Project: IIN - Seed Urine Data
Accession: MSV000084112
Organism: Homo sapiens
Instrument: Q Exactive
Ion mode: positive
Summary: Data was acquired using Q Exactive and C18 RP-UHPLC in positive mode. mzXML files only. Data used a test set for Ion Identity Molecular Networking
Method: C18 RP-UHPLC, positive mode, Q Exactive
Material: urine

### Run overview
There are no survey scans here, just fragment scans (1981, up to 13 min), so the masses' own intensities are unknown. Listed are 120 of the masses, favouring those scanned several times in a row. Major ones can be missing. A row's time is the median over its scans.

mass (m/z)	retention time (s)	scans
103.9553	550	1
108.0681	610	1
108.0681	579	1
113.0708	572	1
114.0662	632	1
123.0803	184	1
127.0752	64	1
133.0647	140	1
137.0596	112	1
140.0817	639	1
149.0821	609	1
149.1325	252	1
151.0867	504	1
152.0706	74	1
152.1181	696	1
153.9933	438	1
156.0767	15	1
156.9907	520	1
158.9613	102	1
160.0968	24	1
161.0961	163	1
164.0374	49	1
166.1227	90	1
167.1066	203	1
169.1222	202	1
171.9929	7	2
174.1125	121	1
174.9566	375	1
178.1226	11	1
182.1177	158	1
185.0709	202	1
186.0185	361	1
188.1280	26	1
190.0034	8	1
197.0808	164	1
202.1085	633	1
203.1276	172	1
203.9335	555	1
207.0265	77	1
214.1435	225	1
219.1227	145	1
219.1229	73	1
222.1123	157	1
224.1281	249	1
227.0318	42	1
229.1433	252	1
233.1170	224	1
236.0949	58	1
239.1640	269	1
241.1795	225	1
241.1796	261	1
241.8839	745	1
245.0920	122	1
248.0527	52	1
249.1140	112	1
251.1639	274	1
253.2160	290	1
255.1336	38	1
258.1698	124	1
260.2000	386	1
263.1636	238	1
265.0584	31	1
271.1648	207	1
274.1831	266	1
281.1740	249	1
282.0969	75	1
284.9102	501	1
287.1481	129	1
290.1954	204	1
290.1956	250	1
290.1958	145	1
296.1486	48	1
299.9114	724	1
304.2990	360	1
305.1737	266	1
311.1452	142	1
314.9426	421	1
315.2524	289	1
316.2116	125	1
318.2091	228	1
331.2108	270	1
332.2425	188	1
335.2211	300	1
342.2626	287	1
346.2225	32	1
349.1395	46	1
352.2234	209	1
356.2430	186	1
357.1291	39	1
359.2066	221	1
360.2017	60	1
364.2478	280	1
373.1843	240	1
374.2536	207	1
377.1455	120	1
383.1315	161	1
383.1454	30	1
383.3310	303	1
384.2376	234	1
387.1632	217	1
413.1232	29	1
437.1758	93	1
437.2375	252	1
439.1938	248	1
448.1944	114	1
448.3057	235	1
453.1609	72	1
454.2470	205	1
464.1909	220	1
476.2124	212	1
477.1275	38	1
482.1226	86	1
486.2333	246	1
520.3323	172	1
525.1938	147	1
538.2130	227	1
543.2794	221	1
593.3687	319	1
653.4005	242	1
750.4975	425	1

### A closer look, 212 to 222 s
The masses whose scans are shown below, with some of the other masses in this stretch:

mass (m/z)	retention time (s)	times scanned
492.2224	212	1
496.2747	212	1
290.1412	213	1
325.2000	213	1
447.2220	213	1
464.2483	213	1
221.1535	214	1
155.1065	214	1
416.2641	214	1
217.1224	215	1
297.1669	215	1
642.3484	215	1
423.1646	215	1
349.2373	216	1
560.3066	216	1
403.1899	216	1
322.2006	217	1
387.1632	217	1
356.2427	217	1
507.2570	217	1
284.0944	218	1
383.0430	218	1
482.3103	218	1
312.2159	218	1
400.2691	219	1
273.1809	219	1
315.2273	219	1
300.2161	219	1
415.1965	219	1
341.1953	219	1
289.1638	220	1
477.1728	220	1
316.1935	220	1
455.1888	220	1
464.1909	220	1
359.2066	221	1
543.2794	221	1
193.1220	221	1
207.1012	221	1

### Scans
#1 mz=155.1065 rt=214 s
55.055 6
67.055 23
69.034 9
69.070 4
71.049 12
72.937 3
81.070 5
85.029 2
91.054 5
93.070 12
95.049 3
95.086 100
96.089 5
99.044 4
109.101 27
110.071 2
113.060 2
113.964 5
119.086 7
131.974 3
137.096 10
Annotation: Composition C9H15O2+; not identified further. This ion alone may not settle the call. Estimated probability 0.98.
Peak formulas, by exact mass:
- 137.096: C9H13O+ (loss of H2O)
- 119.086: C9H11+ (loss of 2 H2O)
- 109.101: C8H13+ (loss of CH2O2)
- 99.044: C5H7O2+ (loss of C4H8)
- 95.086: C7H11+ (loss of C2H4O2)
- 93.070: C7H9+ (loss of C2H6O2)
- 91.054: C7H7+
- 81.070: C6H9+ (loss of C3H6O2)
- 71.049: C4H7O+ (loss of C5H8O)
- 69.034: C4H5O+ (loss of C5H10O)
- 67.055: C5H7+ (loss of C4H8O2)
- 55.055: C4H7+

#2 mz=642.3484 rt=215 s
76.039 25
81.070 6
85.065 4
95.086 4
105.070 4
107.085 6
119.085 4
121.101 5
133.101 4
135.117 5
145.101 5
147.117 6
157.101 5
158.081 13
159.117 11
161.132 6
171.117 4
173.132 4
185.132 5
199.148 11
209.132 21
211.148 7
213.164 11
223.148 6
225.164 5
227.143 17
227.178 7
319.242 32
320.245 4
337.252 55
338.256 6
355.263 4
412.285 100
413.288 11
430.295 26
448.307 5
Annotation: Tentatively CC(CCC(=O)NCC(=O)O)C1CCC2C3C(O)CC4CC(OC5OC(C(=O)O)C(O)C(O)C5O)CCC4(C)C3CC(O)C12C or a related isomer (C32H51NO12, [M+H]+). Estimated probability 0.52. Class: Steroids and steroid derivatives.
Structure candidates for C32H51NO12 [M+H]+, most likely first:
- CC(CCC(=O)NCC(=O)O)C1CCC2C3C(O)CC4CC(OC5OC(C(=O)O)C(O)C(O)C5O)CCC4(C)C3CC(O)C12C: 19%
- CC(CCC(=O)NCC(=O)O)C1CCC2C3CCC4CC(OC5OC(C(=O)O)C(O)C(O)C5O)CC(O)C4(C)C3CC(O)C12C: 4%
- CC(CCC(=O)NCC(=O)O)C1CCC2C3C(O)CC4CC(O)CCC4(C)C3CC(OC3OC(C(=O)O)C(O)C(O)C3O)C12C (in silico): 3%
- none of these: 74%
Peak formulas, by exact mass:
- 448.307: C26H42NO5+
- 430.295: C26H40NO4+
- 412.285: C26H38NO3+
- 355.263: C24H35O2+
- 337.252: C24H33O+
- 319.242: C24H31+
- 227.143: C16H19O+
- 225.164: C17H21+
- 223.148: C17H19+
- 213.164: C16H21+
- 211.148: C16H19+
- 209.132: C16H17+
- 199.148: C15H19+
- 185.132: C14H17+
- 173.132: C13H17+
- 171.117: C13H15+
- 161.132: C12H17+
- 159.117: C12H15+
- 158.081: C7H12NO3+
- 157.101: C12H13+
- 147.117: C11H15+
- 145.101: C11H13+
- 135.117: C10H15+
- 133.101: C10H13+
- 121.101: C9H13+
- 119.085: C9H11+
- 107.085: C8H11+
- 85.065: C5H9O+
- 81.070: C6H9+
- 76.039: C2H6NO2+

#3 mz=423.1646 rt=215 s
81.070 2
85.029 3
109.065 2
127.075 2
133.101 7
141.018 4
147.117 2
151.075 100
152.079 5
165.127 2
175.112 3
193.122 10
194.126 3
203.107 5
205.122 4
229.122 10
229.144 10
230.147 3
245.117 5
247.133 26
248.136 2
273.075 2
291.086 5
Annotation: Composition C21H27O9+; not identified further. Estimated probability 0.98.
Peak formulas, by exact mass:
- 291.086: C15H15O6+
- 247.133: C15H19O3+
- 245.117: C15H17O3+
- 229.144: C12H21O4+
- 229.122: C15H17O2+
- 203.107: C13H15O2+
- 193.122: C12H17O2+
- 151.075: C9H11O2+
- 141.018: C6H5O4+
- 133.101: C10H13+

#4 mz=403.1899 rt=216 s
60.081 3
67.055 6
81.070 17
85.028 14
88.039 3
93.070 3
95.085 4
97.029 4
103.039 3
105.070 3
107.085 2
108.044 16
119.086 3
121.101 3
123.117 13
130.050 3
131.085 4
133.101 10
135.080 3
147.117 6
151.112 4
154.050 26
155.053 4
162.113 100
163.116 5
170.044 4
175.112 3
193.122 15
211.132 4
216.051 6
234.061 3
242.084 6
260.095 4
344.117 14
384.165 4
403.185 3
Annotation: Mass differences fit C3H9N to 344.117. Fragments with one fitting formula: 162.113 C7H16NO3+, 154.050 C7H8NO3+, 147.117 C11H15+, 133.101 C10H13+, 123.117 C9H15+, 108.044 C6H6NO+, 85.028 C4H5O2+, 81.070 C6H9+, 67.055 C5H7+. Tentative formulas, best first: C18H31N2O6S+, score 0.40. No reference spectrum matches.

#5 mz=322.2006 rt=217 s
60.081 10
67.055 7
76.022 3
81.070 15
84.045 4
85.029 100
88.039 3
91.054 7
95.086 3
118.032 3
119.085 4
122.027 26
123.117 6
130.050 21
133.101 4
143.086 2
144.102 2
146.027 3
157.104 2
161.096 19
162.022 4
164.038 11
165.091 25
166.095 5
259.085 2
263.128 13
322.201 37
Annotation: C18H28NO4+; most likely C18H27NO4 as [M+H]+. No structure assigned. Estimated probability 0.76.
Peak formulas, by exact mass:
- 322.201: C18H28NO4+ (precursor)
- 263.128: C15H19O4+ (loss of C3H9N)
- 165.091: C10H13O2+
- 161.096: C11H13O+
- 133.101: C10H13+
- 130.050: C5H8NO3+
- 123.117: C9H15+
- 91.054: C7H7+
- 85.029: C4H5O2+
- 84.045: C4H6NO+
- 81.070: C6H9+
- 67.055: C5H7+
- 60.081: C3H10N+

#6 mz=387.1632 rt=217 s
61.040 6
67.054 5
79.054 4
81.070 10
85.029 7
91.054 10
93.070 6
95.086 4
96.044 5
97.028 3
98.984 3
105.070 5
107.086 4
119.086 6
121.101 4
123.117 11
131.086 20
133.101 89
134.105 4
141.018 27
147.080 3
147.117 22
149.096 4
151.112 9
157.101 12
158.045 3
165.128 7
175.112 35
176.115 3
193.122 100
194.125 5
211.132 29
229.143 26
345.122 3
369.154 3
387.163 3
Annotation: Ion formula probably C16H28NaO9+. This ion alone may not settle the call. Estimated probability 0.59.
Peak formulas, by exact mass:
- 387.163: C16H28NaO9+ (precursor)
- 229.143: C12H21O4+
- 193.122: C12H17O2+
- 175.112: C12H15O+
- 165.128: C11H17O+
- 157.101: C12H13+
- 151.112: C10H15O+
- 149.096: C10H13O+
- 147.117: C11H15+
- 141.018: C6H5O4+
- 133.101: C10H13+
- 131.086: C10H11+
- 123.117: C9H15+
- 119.086: C9H11+
- 105.070: C8H9+
- 93.070: C7H9+
- 91.054: C7H7+
- 85.029: C4H5O2+
- 81.070: C6H9+
- 67.054: C5H7+

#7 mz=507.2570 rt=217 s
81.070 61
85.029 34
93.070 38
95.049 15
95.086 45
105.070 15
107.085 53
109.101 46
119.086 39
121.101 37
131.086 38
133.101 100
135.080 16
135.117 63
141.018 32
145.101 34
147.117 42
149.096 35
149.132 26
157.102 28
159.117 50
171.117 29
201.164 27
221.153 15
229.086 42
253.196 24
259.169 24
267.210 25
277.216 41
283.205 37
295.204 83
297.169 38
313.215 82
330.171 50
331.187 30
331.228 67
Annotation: Ion formula probably C27H39O9+. Estimated probability 0.76.
Structure candidates, most likely first:
- CC12CC(=O)C3C(CCC4CC(OC5OC(C(=O)O)C(O)C(O)C5O)CCC43C)C1CCC2C(=O)CO as [M+H-H2O]+: 4%
- CC12CC(=O)C3C(CCC4CC(O)CCC43C)C1CCC2C(=O)COC1OC(C(=O)O)C(O)C(O)C1O as [M+H-H2O]+: 4%
- Cortolone-3-glucuronide, CC12CC(OC3OC(C(=O)O)C(O)C(O)C3O)CCC1CCC1C2C(=O)CC2(C)C1CCC2(O)C(O)CO as [M+H-2H2O]+: 4%
- none of these: 88%
Peak formulas, by exact mass:
- 331.228: C21H31O3+
- 297.169: C16H25O5+
- 283.205: C20H27O+
- 277.216: C18H29O2+
- 267.210: C20H27+
- 259.169: C17H23O2+
- 229.086: C14H13O3+
- 221.153: C14H21O2+
- 201.164: C15H21+
- 171.117: C13H15+
- 159.117: C12H15+
- 157.102: C12H13+
- 149.132: C11H17+
- 149.096: C10H13O+
- 147.117: C11H15+
- 145.101: C11H13+
- 141.018: C6H5O4+
- 135.117: C10H15+
- 135.080: C9H11O+
- 133.101: C10H13+
- 131.086: C10H11+
- 121.101: C9H13+
- 119.086: C9H11+
- 109.101: C8H13+
- 107.085: C8H11+
- 105.070: C8H9+
- 95.086: C7H11+
- 95.049: C6H7O+
- 93.070: C7H9+
- 85.029: C4H5O2+
- 81.070: C6H9+

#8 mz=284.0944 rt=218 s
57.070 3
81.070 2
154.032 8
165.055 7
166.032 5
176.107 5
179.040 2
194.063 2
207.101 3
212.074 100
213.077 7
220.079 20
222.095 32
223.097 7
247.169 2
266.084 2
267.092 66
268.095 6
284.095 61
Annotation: Mass differences fit CH2O2 + H2O to 220.079. Tentative formulas, best first: C13H18NO4S+, score 0.85. The first would be C13H17NO4S as [M+H]+. Assuming C13H18NO4S+: assigned ions: 222.095 C12H16NOS+, 220.079 C12H14NOS+, 212.074 C10H14NO2S+, 176.107 C11H14NO+, 166.032 C8H8NOS+, 165.055 C9H9O3+, 154.032 C7H8NOS+. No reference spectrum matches.

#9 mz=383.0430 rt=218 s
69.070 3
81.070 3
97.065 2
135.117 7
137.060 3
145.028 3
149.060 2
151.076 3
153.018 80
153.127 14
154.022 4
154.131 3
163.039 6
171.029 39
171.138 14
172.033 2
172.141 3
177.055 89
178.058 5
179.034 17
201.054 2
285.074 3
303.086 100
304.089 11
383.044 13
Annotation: C16H15O9S+; most likely C16H14O9S as [M+H]+. No structure assigned. Estimated probability 0.98.
Structure candidates for C16H14O9S [M+H]+, most likely first:
- hesperetin 3'-O-sulfate, COc1ccc(C2CC(=O)c3c(O)cc(O)cc3O2)cc1OS(=O)(=O)O: 8%
- Hesperetin 5-sulfate, COc1ccc(C2CC(=O)c3c(cc(O)cc3OS(=O)(=O)O)O2)cc1O: 3%
- COc1ccc(C=CC(=O)c2c(O)cc(O)cc2O)cc1OS(=O)(=O)O: 3%
- none of these: 86%
Peak formulas, by exact mass:
- 383.044: C16H15O9S+ (precursor)
- 303.086: C16H15O6+ (loss of SO3)
- 179.034: C9H7O4+
- 177.055: C10H9O3+
- 171.029: C7H7O5+
- 163.039: C9H7O3+
- 153.018: C7H5O4+

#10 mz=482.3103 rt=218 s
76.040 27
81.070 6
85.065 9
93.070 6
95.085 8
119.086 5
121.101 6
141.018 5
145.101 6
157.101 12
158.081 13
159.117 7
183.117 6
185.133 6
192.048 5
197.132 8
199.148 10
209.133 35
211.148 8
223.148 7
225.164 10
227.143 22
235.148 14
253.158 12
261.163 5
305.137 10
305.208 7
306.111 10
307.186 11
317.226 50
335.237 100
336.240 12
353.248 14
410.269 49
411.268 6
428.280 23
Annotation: C26H44NO7+; most likely C26H43NO7 as [M+H]+. No structure assigned. Estimated probability 0.90. Class: Steroids and steroid derivatives. This scan alone may not settle the call.
Peak formulas, by exact mass:
- 428.280: C26H38NO4+ (loss of 3 H2O)
- 410.269: C26H36NO3+
- 353.248: C24H33O2+
- 335.237: C24H31O+
- 317.226: C24H29+
- 261.163: C20H21+
- 253.158: C18H21O+
- 235.148: C18H19+
- 227.143: C16H19O+
- 225.164: C17H21+
- 223.148: C17H19+
- 211.148: C16H19+
- 209.133: C16H17+
- 199.148: C15H19+
- 197.132: C15H17+
- 185.133: C14H17+
- 183.117: C14H15+
- 159.117: C12H15+
- 158.081: C7H12NO3+
- 157.101: C12H13+
- 145.101: C11H13+
- 141.018: C6H5O4+
- 121.101: C9H13+
- 119.086: C9H11+
- 95.085: C7H11+
- 93.070: C7H9+
- 85.065: C5H9O+
- 81.070: C6H9+
- 76.040: C2H6NO2+

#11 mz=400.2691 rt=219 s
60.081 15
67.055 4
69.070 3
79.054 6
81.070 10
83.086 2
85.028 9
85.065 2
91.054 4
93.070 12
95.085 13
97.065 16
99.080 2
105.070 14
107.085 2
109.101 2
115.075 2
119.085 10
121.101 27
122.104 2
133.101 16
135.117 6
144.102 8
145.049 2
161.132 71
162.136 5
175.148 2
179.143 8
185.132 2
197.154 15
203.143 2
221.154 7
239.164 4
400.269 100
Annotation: Tentatively the lipid CAR 14:2;O2 (C21H37NO6, [M+H]+). Estimated probability 0.59.
Peak formulas, by exact mass:
- 400.269: C21H38NO6+ (precursor)
- 239.164: C14H23O3+
- 221.154: C14H21O2+
- 197.154: C12H21O2+
- 179.143: C12H19O+
- 161.132: C12H17+
- 144.102: C7H14NO2+
- 135.117: C10H15+
- 133.101: C10H13+
- 121.101: C9H13+
- 119.085: C9H11+
- 105.070: C8H9+
- 97.065: C6H9O+
- 95.085: C7H11+
- 93.070: C7H9+
- 91.054: C7H7+
- 85.028: C4H5O2+
- 81.070: C6H9+
- 79.054: C6H7+
- 69.070: C5H9+
- 67.055: C5H7+
- 60.081: C3H10N+

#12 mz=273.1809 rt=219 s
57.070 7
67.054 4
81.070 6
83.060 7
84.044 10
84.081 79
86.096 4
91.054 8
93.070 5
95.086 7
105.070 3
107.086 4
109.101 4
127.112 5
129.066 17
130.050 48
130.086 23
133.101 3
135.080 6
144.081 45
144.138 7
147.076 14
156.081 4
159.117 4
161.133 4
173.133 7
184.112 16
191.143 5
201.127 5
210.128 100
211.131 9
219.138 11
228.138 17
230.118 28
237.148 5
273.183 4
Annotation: Composition C13H25N2O4+; not identified further. Estimated probability 1.00. Class: Carboxylic acids and derivatives.
Peak formulas, by exact mass:
- 273.183: C13H25N2O4+ (precursor)
- 184.112: C13H14N+
- 159.117: C12H15+
- 147.076: C5H11N2O3+
- 144.138: C8H18NO+
- 144.081: C10H10N+
- 135.080: C9H11O+
- 130.086: C6H12NO2+
- 130.050: C5H8NO3+
- 129.066: C5H9N2O2+
- 127.112: C8H15O+
- 95.086: C7H11+
- 93.070: C7H9+
- 91.054: C7H7+
- 86.096: C5H12N+
- 84.081: C5H10N+
- 84.044: C4H6NO+
- 83.060: C4H7N2+
- 81.070: C6H9+
- 67.054: C5H7+
- 57.070: C4H9+

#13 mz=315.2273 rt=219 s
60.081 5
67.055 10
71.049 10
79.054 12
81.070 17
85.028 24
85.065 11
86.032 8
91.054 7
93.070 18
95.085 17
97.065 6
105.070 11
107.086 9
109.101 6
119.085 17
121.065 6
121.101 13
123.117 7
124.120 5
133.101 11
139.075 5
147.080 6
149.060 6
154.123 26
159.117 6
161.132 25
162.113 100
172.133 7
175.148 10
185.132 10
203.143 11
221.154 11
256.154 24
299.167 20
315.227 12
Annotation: Mass differences fit C3H9N to 256.154. Tentative formulas, best first: C16H31N2O4+, score 0.64. The first would be C16H30N2O4 as [M+H]+. Assuming C16H31N2O4+: assigned ions: 256.154 C13H22NO4+, 221.154 C14H21O2+, 203.143 C14H19O+, 185.132 C14H17+, 175.148 C13H19+, 172.133 C9H18NO2+, 162.113 C7H16NO3+, 161.132 C12H17+, 159.117 C12H15+, 154.123 C9H16NO+, 149.060 C9H9O2+, 147.080 C10H11O+, 139.075 C8H11O2+, 133.101 C10H13+, 123.117 C9H15+, 121.101 C9H13+, 121.065 C8H9O+, 119.085 C9H11+, 109.101 C8H13+, 107.086 C8H11+, 105.070 C8H9+, 97.065 C6H9O+, 95.085 C7H11+, 93.070 C7H9+, 91.054 C7H7+, 85.065 C5H9O+, 85.028 C4H5O2+, 81.070 C6H9+, 79.054 C6H7+, 71.049 C4H7O+, 67.055 C5H7+, 60.081 C3H10N+. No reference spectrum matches.

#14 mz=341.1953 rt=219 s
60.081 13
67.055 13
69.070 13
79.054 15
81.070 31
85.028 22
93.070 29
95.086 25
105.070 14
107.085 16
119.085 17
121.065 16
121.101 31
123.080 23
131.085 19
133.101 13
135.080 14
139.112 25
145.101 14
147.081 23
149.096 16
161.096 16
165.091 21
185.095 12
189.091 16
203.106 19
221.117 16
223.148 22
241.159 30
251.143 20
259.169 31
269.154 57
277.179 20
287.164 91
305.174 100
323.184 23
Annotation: Composition C18H29O6+; not identified further. Estimated probability 0.99.
Peak formulas, by exact mass:
- 305.174: C18H25O4+ (loss of 2 H2O)
- 287.164: C18H23O3+ (loss of 3 H2O)
- 277.179: C17H25O3+ (loss of CH2O2 + H2O)
- 269.154: C18H21O2+
- 259.169: C17H23O2+
- 251.143: C18H19O+
- 241.159: C17H21O+
- 223.148: C17H19+
- 221.117: C13H17O3+
- 185.095: C13H13O+
- 165.091: C10H13O2+
- 161.096: C11H13O+
- 149.096: C10H13O+
- 147.081: C10H11O+
- 145.101: C11H13+
- 139.112: C9H15O+
- 135.080: C9H11O+
- 133.101: C10H13+
- 131.085: C10H11+
- 123.080: C8H11O+
- 121.101: C9H13+
- 121.065: C8H9O+
- 119.085: C9H11+
- 107.085: C8H11+
- 105.070: C8H9+
- 95.086: C7H11+
- 93.070: C7H9+
- 85.028: C4H5O2+
- 81.070: C6H9+
- 79.054: C6H7+
- 69.070: C5H9+
- 67.055: C5H7+

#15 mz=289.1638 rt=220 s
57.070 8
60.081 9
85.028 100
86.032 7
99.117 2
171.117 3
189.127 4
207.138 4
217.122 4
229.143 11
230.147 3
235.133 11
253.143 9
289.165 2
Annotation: Ion formula probably C14H25O6+. This ion alone may not settle the call. Estimated probability 0.73.
Peak formulas, by exact mass:
- 289.165: C14H25O6+ (precursor)
- 253.143: C14H21O4+ (loss of 2 H2O)
- 235.133: C14H19O3+ (loss of 3 H2O)
- 229.143: C12H21O4+ (loss of C2H4O2)
- 207.138: C13H19O2+
- 85.028: C4H5O2+
- 57.070: C4H9+

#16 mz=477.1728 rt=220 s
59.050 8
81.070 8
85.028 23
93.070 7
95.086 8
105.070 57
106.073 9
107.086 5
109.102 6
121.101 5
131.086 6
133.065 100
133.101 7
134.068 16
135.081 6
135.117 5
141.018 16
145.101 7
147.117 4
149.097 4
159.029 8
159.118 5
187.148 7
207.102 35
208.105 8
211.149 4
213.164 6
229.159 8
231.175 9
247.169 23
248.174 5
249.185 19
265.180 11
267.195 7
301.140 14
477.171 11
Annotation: C22H30NaO10+; most likely C22H30O10 as [M+Na]+. No structure assigned. This scan alone may not settle the call. Estimated probability 0.82.
Peak formulas, by exact mass:
- 477.171: C22H30NaO10+ (precursor)
- 267.195: C16H27O3+
- 265.180: C16H25O3+
- 249.185: C16H25O2+
- 247.169: C16H23O2+
- 231.175: C16H23O+
- 229.159: C16H21O+
- 213.164: C16H21+
- 211.149: C16H19+
- 207.102: C12H15O3+
- 187.148: C14H19+
- 159.118: C12H15+
- 159.029: C6H7O5+
- 147.117: C11H15+
- 145.101: C11H13+
- 141.018: C6H5O4+
- 135.117: C10H15+
- 135.081: C9H11O+
- 133.101: C10H13+
- 133.065: C9H9O+
- 131.086: C10H11+
- 121.101: C9H13+
- 109.102: C8H13+
- 107.086: C8H11+
- 105.070: C8H9+
- 95.086: C7H11+
- 93.070: C7H9+
- 85.028: C4H5O2+
- 81.070: C6H9+
- 59.050: C3H7O+

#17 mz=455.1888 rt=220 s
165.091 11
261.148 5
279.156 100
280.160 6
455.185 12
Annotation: Ion formula probably C20H32NaO10+. Estimated probability 0.68.
Peak formulas, by exact mass:
- 455.185: C20H32NaO10+ (precursor)
- 279.156: C14H24NaO4+
- 261.148: C16H21O3+
- 165.091: C10H13O2+

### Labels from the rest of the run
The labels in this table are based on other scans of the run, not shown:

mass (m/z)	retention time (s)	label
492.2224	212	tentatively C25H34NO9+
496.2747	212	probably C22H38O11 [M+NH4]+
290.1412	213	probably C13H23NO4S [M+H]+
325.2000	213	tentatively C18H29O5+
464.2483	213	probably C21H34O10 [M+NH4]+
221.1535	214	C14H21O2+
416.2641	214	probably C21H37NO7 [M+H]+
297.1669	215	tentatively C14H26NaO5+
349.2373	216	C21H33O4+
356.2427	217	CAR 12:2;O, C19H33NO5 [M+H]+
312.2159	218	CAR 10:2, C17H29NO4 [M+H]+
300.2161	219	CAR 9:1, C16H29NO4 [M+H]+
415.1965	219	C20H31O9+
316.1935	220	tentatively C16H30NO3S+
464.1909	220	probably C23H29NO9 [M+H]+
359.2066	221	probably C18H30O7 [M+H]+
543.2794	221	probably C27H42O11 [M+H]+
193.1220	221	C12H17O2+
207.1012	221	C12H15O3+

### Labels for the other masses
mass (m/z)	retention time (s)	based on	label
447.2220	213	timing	probably [M+H]+ of the molecule that gives 464.2483 (C21H34O10)
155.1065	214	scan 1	probably C9H15O2+
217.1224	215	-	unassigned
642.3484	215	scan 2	tentatively CC(CCC(=O)NCC(=O)O)C1CCC2C3C(O)CC4CC(OC5OC(C(=O)O)C(O)C(O)C5O)CCC4(C)C3CC(O)C12C or an isomer, C32H51NO12 [M+H]+
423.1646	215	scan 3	C21H27O9+
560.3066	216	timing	probably [M+NH4]+ of the molecule that gives 543.2794 (C27H42O11)
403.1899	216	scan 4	unassigned
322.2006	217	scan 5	probably C18H27NO4 [M+H]+
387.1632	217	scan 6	tentatively C16H28NaO9+
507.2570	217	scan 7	tentatively C27H39O9+
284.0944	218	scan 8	unassigned
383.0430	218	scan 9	probably C16H14O9S [M+H]+
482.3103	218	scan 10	probably C26H43NO7 [M+H]+
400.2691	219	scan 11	tentatively CAR 14:2;O2, C21H37NO6 [M+H]+
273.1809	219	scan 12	C13H25N2O4+
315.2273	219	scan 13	unassigned
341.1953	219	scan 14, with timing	probably [M+H-H2O]+ of the molecule that gives 359.2066 (C18H30O7)
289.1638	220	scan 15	tentatively C14H25O6+
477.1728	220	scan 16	probably C22H30O10 [M+Na]+
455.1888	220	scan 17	tentatively C20H32NaO10+

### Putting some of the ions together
- At 213 s, 2 masses probably come from one molecule, C21H34O10: 464.2483 [M+NH4]+ and 447.2220 [M+H]+.
- At 221 s, 2 masses probably come from one molecule, C18H30O7: 359.2066 [M+H]+ and 341.1953 [M+H-H2O]+.
- At 221 s, 2 masses probably come from one molecule, C27H42O11: 543.2794 [M+H]+ and 560.3066 [M+NH4]+.